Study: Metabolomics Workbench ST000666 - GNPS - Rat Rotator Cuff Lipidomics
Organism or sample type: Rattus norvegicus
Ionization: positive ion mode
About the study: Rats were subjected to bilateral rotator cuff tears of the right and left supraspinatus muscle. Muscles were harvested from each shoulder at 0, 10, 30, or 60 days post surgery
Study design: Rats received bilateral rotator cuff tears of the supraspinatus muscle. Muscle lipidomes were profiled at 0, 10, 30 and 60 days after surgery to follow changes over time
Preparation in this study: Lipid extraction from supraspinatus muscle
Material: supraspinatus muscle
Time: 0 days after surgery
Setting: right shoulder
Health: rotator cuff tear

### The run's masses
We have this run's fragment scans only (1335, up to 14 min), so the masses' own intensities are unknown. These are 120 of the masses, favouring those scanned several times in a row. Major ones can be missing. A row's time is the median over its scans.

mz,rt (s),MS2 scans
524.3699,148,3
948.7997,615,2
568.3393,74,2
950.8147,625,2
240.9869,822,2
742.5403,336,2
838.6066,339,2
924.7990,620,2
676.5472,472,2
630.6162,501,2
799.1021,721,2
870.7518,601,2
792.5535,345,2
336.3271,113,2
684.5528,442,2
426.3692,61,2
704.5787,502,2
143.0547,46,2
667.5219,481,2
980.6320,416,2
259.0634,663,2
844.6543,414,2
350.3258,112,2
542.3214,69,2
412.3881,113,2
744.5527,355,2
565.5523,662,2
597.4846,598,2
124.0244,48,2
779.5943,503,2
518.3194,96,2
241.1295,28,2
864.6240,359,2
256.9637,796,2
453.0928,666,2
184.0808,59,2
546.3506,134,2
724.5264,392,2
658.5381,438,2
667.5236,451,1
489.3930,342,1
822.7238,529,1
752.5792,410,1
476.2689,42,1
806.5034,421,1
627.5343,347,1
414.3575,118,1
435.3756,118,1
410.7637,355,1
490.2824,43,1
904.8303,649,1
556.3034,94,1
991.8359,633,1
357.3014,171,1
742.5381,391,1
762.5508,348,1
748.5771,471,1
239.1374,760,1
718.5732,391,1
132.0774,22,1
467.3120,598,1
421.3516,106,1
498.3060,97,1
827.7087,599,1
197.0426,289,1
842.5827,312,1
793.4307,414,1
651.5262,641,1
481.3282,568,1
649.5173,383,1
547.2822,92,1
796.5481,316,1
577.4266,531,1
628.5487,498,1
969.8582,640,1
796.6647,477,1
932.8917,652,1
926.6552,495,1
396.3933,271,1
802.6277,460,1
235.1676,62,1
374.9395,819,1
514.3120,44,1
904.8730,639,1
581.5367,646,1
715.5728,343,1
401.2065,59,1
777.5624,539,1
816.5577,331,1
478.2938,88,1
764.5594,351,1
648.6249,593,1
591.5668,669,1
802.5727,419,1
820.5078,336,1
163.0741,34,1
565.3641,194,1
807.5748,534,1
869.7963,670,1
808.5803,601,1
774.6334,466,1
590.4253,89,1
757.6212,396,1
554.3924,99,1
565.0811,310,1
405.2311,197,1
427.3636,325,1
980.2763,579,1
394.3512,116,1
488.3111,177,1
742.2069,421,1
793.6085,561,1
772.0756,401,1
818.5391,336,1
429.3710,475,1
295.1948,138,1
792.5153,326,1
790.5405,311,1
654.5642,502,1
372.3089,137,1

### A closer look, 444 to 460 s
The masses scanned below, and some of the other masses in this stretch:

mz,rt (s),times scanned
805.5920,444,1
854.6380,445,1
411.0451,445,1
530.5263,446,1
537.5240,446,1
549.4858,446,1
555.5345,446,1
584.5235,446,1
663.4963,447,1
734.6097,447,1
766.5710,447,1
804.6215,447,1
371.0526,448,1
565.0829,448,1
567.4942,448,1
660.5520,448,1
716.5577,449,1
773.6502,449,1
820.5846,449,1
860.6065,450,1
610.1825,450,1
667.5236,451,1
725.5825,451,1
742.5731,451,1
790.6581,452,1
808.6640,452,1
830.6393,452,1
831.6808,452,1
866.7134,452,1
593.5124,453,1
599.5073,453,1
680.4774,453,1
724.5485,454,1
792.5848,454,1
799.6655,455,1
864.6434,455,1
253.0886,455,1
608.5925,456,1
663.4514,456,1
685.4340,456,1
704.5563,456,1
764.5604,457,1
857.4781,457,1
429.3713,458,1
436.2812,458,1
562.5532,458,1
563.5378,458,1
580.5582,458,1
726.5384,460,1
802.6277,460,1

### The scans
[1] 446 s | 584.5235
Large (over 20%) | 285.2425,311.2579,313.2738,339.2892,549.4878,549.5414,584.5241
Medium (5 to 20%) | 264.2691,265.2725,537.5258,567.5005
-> Fragments are those of a diacylglycerol. Mass fits DG 32:1, C35H66O5, as [M+NH4]+. Sum composition; the individual chains are not resolved.
Peak assignments: 264.2691 = C18H34N+ | 285.2425 = C17H33O3+ | 311.2579 = C19H35O3+ | 313.2738 = C19H37O3+ | 339.2892 = C21H39O3+ | 549.4878 = C35H65O4+ | 567.5005 = C35H67O5+ | 584.5241 = C35H70NO5+ (precursor)

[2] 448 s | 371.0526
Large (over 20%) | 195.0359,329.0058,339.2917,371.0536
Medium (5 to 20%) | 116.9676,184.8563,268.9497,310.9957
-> Reads as metal adduct ion. This scan alone may not settle the call. Estimated probability 0.71.

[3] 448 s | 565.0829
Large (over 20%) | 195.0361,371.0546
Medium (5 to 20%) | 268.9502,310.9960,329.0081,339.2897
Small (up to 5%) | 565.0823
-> Ranked ion formulas (unconfirmed): C16H27N2O16P2+, score 0.14. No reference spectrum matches.

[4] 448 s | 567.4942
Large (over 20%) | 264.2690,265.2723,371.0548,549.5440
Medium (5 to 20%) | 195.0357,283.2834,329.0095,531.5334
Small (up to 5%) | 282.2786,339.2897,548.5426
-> Appears at about the same time as scan 1, and the two masses fit one molecule, C35H66O5, as [M+NH4]+ there and [M+H]+ here. So this ion is probably C35H67O5+.

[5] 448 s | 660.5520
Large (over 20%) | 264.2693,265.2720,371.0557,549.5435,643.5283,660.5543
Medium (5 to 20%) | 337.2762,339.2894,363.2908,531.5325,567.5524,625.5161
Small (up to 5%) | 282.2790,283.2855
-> Tentative composition C41H74NO5+. This scan alone may not settle the call.

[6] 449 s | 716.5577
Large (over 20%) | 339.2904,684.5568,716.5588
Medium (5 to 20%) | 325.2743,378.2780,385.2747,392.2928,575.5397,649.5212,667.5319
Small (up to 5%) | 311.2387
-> C40H79NO7P+; most likely C40H78NO7P as [M+H]+. No structure assigned. Estimated probability 0.98. Likely class: Glycerophospholipids.
Peak assignments: 311.2387 = C22H31O+ | 325.2743 = C20H37O3+ | 339.2904 = C21H39O3+ | 385.2747 = C25H37O3+ | 575.5397 = C38H71O3+ | 667.5319 = C39H74NO5P+• | 716.5588 = C40H79NO7P+ (precursor)

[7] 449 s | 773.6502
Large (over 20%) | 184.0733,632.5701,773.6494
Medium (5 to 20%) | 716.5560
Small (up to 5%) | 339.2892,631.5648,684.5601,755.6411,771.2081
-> Level 3: SM 39:1;O2 | C44H89N2O6P | [M+H]+.
Peak assignments: 184.0733 = C5H15NO4P+ | 339.2892 = C21H39O3+ | 755.6411 = C44H88N2O5P+ | 773.6494 = C44H90N2O6P+ (precursor)

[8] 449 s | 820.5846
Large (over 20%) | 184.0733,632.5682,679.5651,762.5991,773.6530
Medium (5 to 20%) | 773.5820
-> Tentative composition C47H83NO8P+.

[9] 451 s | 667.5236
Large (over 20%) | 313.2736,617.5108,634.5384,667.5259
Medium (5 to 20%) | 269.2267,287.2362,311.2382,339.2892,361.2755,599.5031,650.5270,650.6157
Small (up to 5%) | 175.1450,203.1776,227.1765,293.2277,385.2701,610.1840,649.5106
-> Tentative composition C43H71O5+.
Peak assignments: 269.2267 = C20H29+ | 287.2362 = C20H31O+ | 293.2277 = C22H29+ | 311.2382 = C22H31O+ | 313.2736 = C19H37O3+ | 339.2892 = C21H39O3+ | 361.2755 = C23H37O3+ | 599.5031 = C39H67O4+ | 617.5108 = C39H69O5+ | 650.5270 = C43H70O4+• | 667.5259 = C43H71O5+ (precursor)

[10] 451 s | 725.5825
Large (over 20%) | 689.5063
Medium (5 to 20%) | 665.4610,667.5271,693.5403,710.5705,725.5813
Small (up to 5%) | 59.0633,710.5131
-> Composition C45H77N2O5+; not identified further. This ion alone may not settle the call. Some main peaks are unassigned, so the spectrum may be mixed.

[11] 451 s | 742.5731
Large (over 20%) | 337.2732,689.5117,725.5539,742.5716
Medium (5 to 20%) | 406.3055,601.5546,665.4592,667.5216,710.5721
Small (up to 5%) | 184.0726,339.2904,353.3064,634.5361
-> Tentative composition C42H81NO7P+. This scan alone may not settle the call.

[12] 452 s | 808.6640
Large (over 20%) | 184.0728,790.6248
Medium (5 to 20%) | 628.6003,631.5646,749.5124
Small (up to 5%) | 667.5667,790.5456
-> Tentative composition C48H90NO8+. This scan alone may not settle the call.

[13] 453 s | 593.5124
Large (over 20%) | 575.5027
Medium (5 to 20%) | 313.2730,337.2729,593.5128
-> C37H69O5+; most likely C37H68O5 as [M+H]+. No structure assigned. Estimated probability 1.00. Likely class: Glycerolipids.
Peak assignments: 313.2730 = C19H37O3+ | 337.2729 = C21H37O3+ | 575.5027 = C37H67O4+ | 593.5128 = C37H69O5+ (precursor)

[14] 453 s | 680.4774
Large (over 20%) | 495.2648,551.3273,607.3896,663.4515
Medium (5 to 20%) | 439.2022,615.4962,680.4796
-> Likely Tris(2,4-di-tert-butylphenyl)phosphate, CC(C)(C)c1ccc(OP(=O)(Oc2ccc(C(C)(C)C)cc2C(C)(C)C)Oc2ccc(C(C)(C)C)cc2C(C)(C)C)c(C(C)(C)C)c1 (C42H63O4P, [M+NH4]+). Estimated probability 0.73. Likely class: Organic phosphoric acids and derivatives.
Peak assignments: 439.2022 = C26H32O4P+ | 495.2648 = C30H40O4P+ | 551.3273 = C34H48O4P+ | 607.3896 = C38H56O4P+ | 663.4515 = C42H64O4P+ | 680.4796 = C42H67NO4P+ (precursor)
Structure candidates for C42H63O4P [M+NH4]+, most likely first: Tris(2,4-di-tert-butylphenyl)phosphate, CC(C)(C)c1ccc(OP(=O)(Oc2ccc(C(C)(C)C)cc2C(C)(C)C)Oc2ccc(C(C)(C)C)cc2C(C)(C)C)c(C(C)(C)C)c1: 73% | tris(3,5-ditert-butylphenyl) phosphate, CC(C)(C)c1cc(OP(=O)(Oc2cc(C(C)(C)C)cc(C(C)(C)C)c2)Oc2cc(C(C)(C)C)cc(C(C)(C)C)c2)cc(C(C)(C)C)c1: 4% | not listed: 23%

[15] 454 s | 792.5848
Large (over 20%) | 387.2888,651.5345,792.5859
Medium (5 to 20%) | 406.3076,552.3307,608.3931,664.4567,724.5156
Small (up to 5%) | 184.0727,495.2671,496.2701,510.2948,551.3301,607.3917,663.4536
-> Tentatively the lipid PC O-38:6 (C46H82NO7P, [M+H]+). This scan alone may not settle the call. Estimated probability 0.66.
Peak assignments: 184.0727 = C5H15NO4P+ | 387.2888 = C25H39O3+ | 406.3076 = C21H45NO4P+ | 724.5156 = C45H73O5P+• | 792.5859 = C46H83NO7P+ (precursor)

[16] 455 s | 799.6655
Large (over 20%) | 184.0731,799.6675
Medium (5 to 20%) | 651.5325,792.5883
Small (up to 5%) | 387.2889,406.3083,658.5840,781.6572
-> SM 41:2;O2, C46H91N2O6P, [M+H]+; sphingomyelin by its class-specific fragments.
Peak assignments: 184.0731 = C5H15NO4P+ | 387.2889 = C25H39O3+ | 406.3083 = C21H45NO4P+ | 781.6572 = C46H90N2O5P+ | 799.6675 = C46H92N2O6P+ (precursor)

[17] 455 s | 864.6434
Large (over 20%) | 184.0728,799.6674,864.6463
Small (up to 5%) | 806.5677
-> Composition C50H91NO8P+; not identified further. This scan alone may not settle the call.

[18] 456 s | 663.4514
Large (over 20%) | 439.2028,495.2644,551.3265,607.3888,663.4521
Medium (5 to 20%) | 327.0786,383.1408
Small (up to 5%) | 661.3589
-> Elutes with scan 14, and the two masses fit one molecule, C42H63O4P, as [M+NH4]+ there and [M+H]+ here. [M+H]+, C42H63O4P, CC(C)(C)c1ccc(OP(=O)(Oc2ccc(C(C)(C)C)cc2C(C)(C)C)Oc2ccc(C(C)(C)C)cc2C(C)(C)C)c(C(C)(C)C)c1, Tris(2,4-di-tert-butylphenyl)phosphate [level 2] Regioisomers cannot be ruled out by MS2. Class: Organic acids and derivatives > Organic phosphoric acids and derivatives.
Peak assignments: 383.1408 = C22H24O4P+ | 439.2028 = C26H32O4P+ | 495.2644 = C30H40O4P+ | 551.3265 = C34H48O4P+ | 607.3888 = C38H56O4P+ | 663.4521 = C42H64O4P+ (precursor)

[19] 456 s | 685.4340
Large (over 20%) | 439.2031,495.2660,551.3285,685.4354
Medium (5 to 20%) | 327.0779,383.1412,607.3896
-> Appears at about the same time as scan 14, and the two masses fit one molecule, C42H63O4P, as [M+NH4]+ there and [M+Na]+ here. Tentatively Tris(2,4-di-tert-butylphenyl)phosphate, CC(C)(C)c1ccc(OP(=O)(Oc2ccc(C(C)(C)C)cc2C(C)(C)C)Oc2ccc(C(C)(C)C)cc2C(C)(C)C)c(C(C)(C)C)c1 (C42H63O4P, [M+Na]+). Estimated probability 0.62.
Peak assignments: 383.1412 = C22H24O4P+ | 607.3896 = C36H57NaO4P+ | 685.4354 = C42H63NaO4P+ (precursor)
Structure candidates for C42H63O4P [M+Na]+, most likely first: Tris(2,4-di-tert-butylphenyl)phosphate, CC(C)(C)c1ccc(OP(=O)(Oc2ccc(C(C)(C)C)cc2C(C)(C)C)Oc2ccc(C(C)(C)C)cc2C(C)(C)C)c(C(C)(C)C)c1: 62% | tris(3,5-ditert-butylphenyl) phosphate, CC(C)(C)c1cc(OP(=O)(Oc2cc(C(C)(C)C)cc(C(C)(C)C)c2)Oc2cc(C(C)(C)C)cc(C(C)(C)C)c2)cc(C(C)(C)C)c1: 5% | not listed: 33%

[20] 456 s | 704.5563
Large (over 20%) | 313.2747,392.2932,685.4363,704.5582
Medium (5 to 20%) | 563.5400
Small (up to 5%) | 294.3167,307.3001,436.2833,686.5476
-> C39H79NO7P+; most likely C39H78NO7P as [M+H]+. No structure assigned. Estimated probability 0.99. Likely class: Glycerophospholipids.
Peak assignments: 294.3167 = C20H40N+ | 307.3001 = C21H39O+ | 313.2747 = C19H37O3+ | 392.2932 = C20H43NO4P+ | 436.2833 = C21H43NO6P+ | 563.5400 = C37H71O3+ | 686.5476 = C39H77NO6P+ | 704.5582 = C39H79NO7P+ (precursor)

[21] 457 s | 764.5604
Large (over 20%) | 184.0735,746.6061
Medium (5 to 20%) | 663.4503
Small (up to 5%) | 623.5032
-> Tentative composition C44H79NO7P+. This scan alone may not settle the call. Some main peaks are unassigned, so the spectrum may be mixed.

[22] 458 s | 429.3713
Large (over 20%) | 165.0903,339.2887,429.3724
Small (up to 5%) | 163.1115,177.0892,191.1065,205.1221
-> Tentative composition C29H49O2+.

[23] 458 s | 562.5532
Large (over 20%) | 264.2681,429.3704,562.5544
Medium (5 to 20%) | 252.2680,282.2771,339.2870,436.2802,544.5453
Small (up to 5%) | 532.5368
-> Tentative composition C37H72NO2+. This scan alone may not settle the call.

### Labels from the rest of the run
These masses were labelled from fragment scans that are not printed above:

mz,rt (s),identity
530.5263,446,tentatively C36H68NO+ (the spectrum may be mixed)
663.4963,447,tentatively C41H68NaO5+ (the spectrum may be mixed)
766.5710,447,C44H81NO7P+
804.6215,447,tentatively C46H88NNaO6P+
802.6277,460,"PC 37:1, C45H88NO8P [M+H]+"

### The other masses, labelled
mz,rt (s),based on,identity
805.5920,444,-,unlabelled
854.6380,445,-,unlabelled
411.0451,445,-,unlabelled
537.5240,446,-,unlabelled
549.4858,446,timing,probably [M+H-H2O]+ of the molecule that gives 584.5235 (DG 32:1)
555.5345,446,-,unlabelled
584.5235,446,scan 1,"DG 32:1, C35H66O5 [M+NH4]+"
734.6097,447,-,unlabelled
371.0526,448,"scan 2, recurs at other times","probably a metal adduct ion (perhaps background, or a peak's tail)"
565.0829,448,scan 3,unlabelled
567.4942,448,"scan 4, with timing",probably [M+H]+ of the molecule that gives 584.5235 (DG 32:1)
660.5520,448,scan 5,tentatively C41H74NO5+
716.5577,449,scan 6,probably C40H78NO7P [M+H]+
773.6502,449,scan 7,"SM 39:1;O2, C44H89N2O6P [M+H]+"
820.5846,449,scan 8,tentatively C47H83NO8P+
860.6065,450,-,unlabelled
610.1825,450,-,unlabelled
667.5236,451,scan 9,tentatively C43H71O5+
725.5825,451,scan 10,probably C45H77N2O5+ (the spectrum may be mixed)
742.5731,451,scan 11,tentatively C42H81NO7P+
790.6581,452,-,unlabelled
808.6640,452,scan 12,tentatively C48H90NO8+
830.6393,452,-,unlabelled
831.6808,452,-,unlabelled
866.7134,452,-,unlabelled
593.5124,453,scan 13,probably C37H68O5 [M+H]+
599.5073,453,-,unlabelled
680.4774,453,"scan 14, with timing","probably [M+NH4]+ of the molecule that gives 663.4514 (putatively Tris(2,4-di-tert-butylphenyl)phosphate), usually a lab contaminant"
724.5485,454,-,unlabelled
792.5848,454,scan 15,"tentatively PC O-38:6, C46H82NO7P [M+H]+"
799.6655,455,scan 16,"SM 41:2;O2, C46H91N2O6P [M+H]+"
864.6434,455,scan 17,probably C50H91NO8P+
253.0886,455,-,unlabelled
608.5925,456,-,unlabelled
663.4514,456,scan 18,"putatively Tris(2,4-di-tert-butylphenyl)phosphate, C42H63O4P [M+H]+, usually a lab contaminant"
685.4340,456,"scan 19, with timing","probably [M+Na]+ of the molecule that gives 663.4514 (putatively Tris(2,4-di-tert-butylphenyl)phosphate), usually a lab contaminant"
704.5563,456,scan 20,probably C39H78NO7P [M+H]+
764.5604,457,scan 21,tentatively C44H79NO7P+ (the spectrum may be mixed)
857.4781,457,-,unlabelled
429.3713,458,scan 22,tentatively C29H49O2+
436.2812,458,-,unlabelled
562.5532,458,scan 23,tentatively C37H72NO2+
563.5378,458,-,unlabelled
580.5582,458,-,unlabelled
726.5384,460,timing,probably [M+Na]+ of the molecule that gives 704.5563 (C39H78NO7P)

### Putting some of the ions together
- At 446 s, 3 masses probably come from one molecule, DG 32:1 (C35H66O5): 584.5235 [M+NH4]+, 567.4942 [M+H]+ and 549.4858 [M+H-H2O]+.
- At 456 s, 3 masses probably come from one molecule, putatively Tris(2,4-di-tert-butylphenyl)phosphate (C42H63O4P), usually a lab contaminant: 663.4514 [M+H]+, 685.4340 [M+Na]+ and 680.4774 [M+NH4]+.
- At 456 s, 2 masses probably come from one molecule, C39H78NO7P: 704.5563 [M+H]+ and 726.5384 [M+Na]+.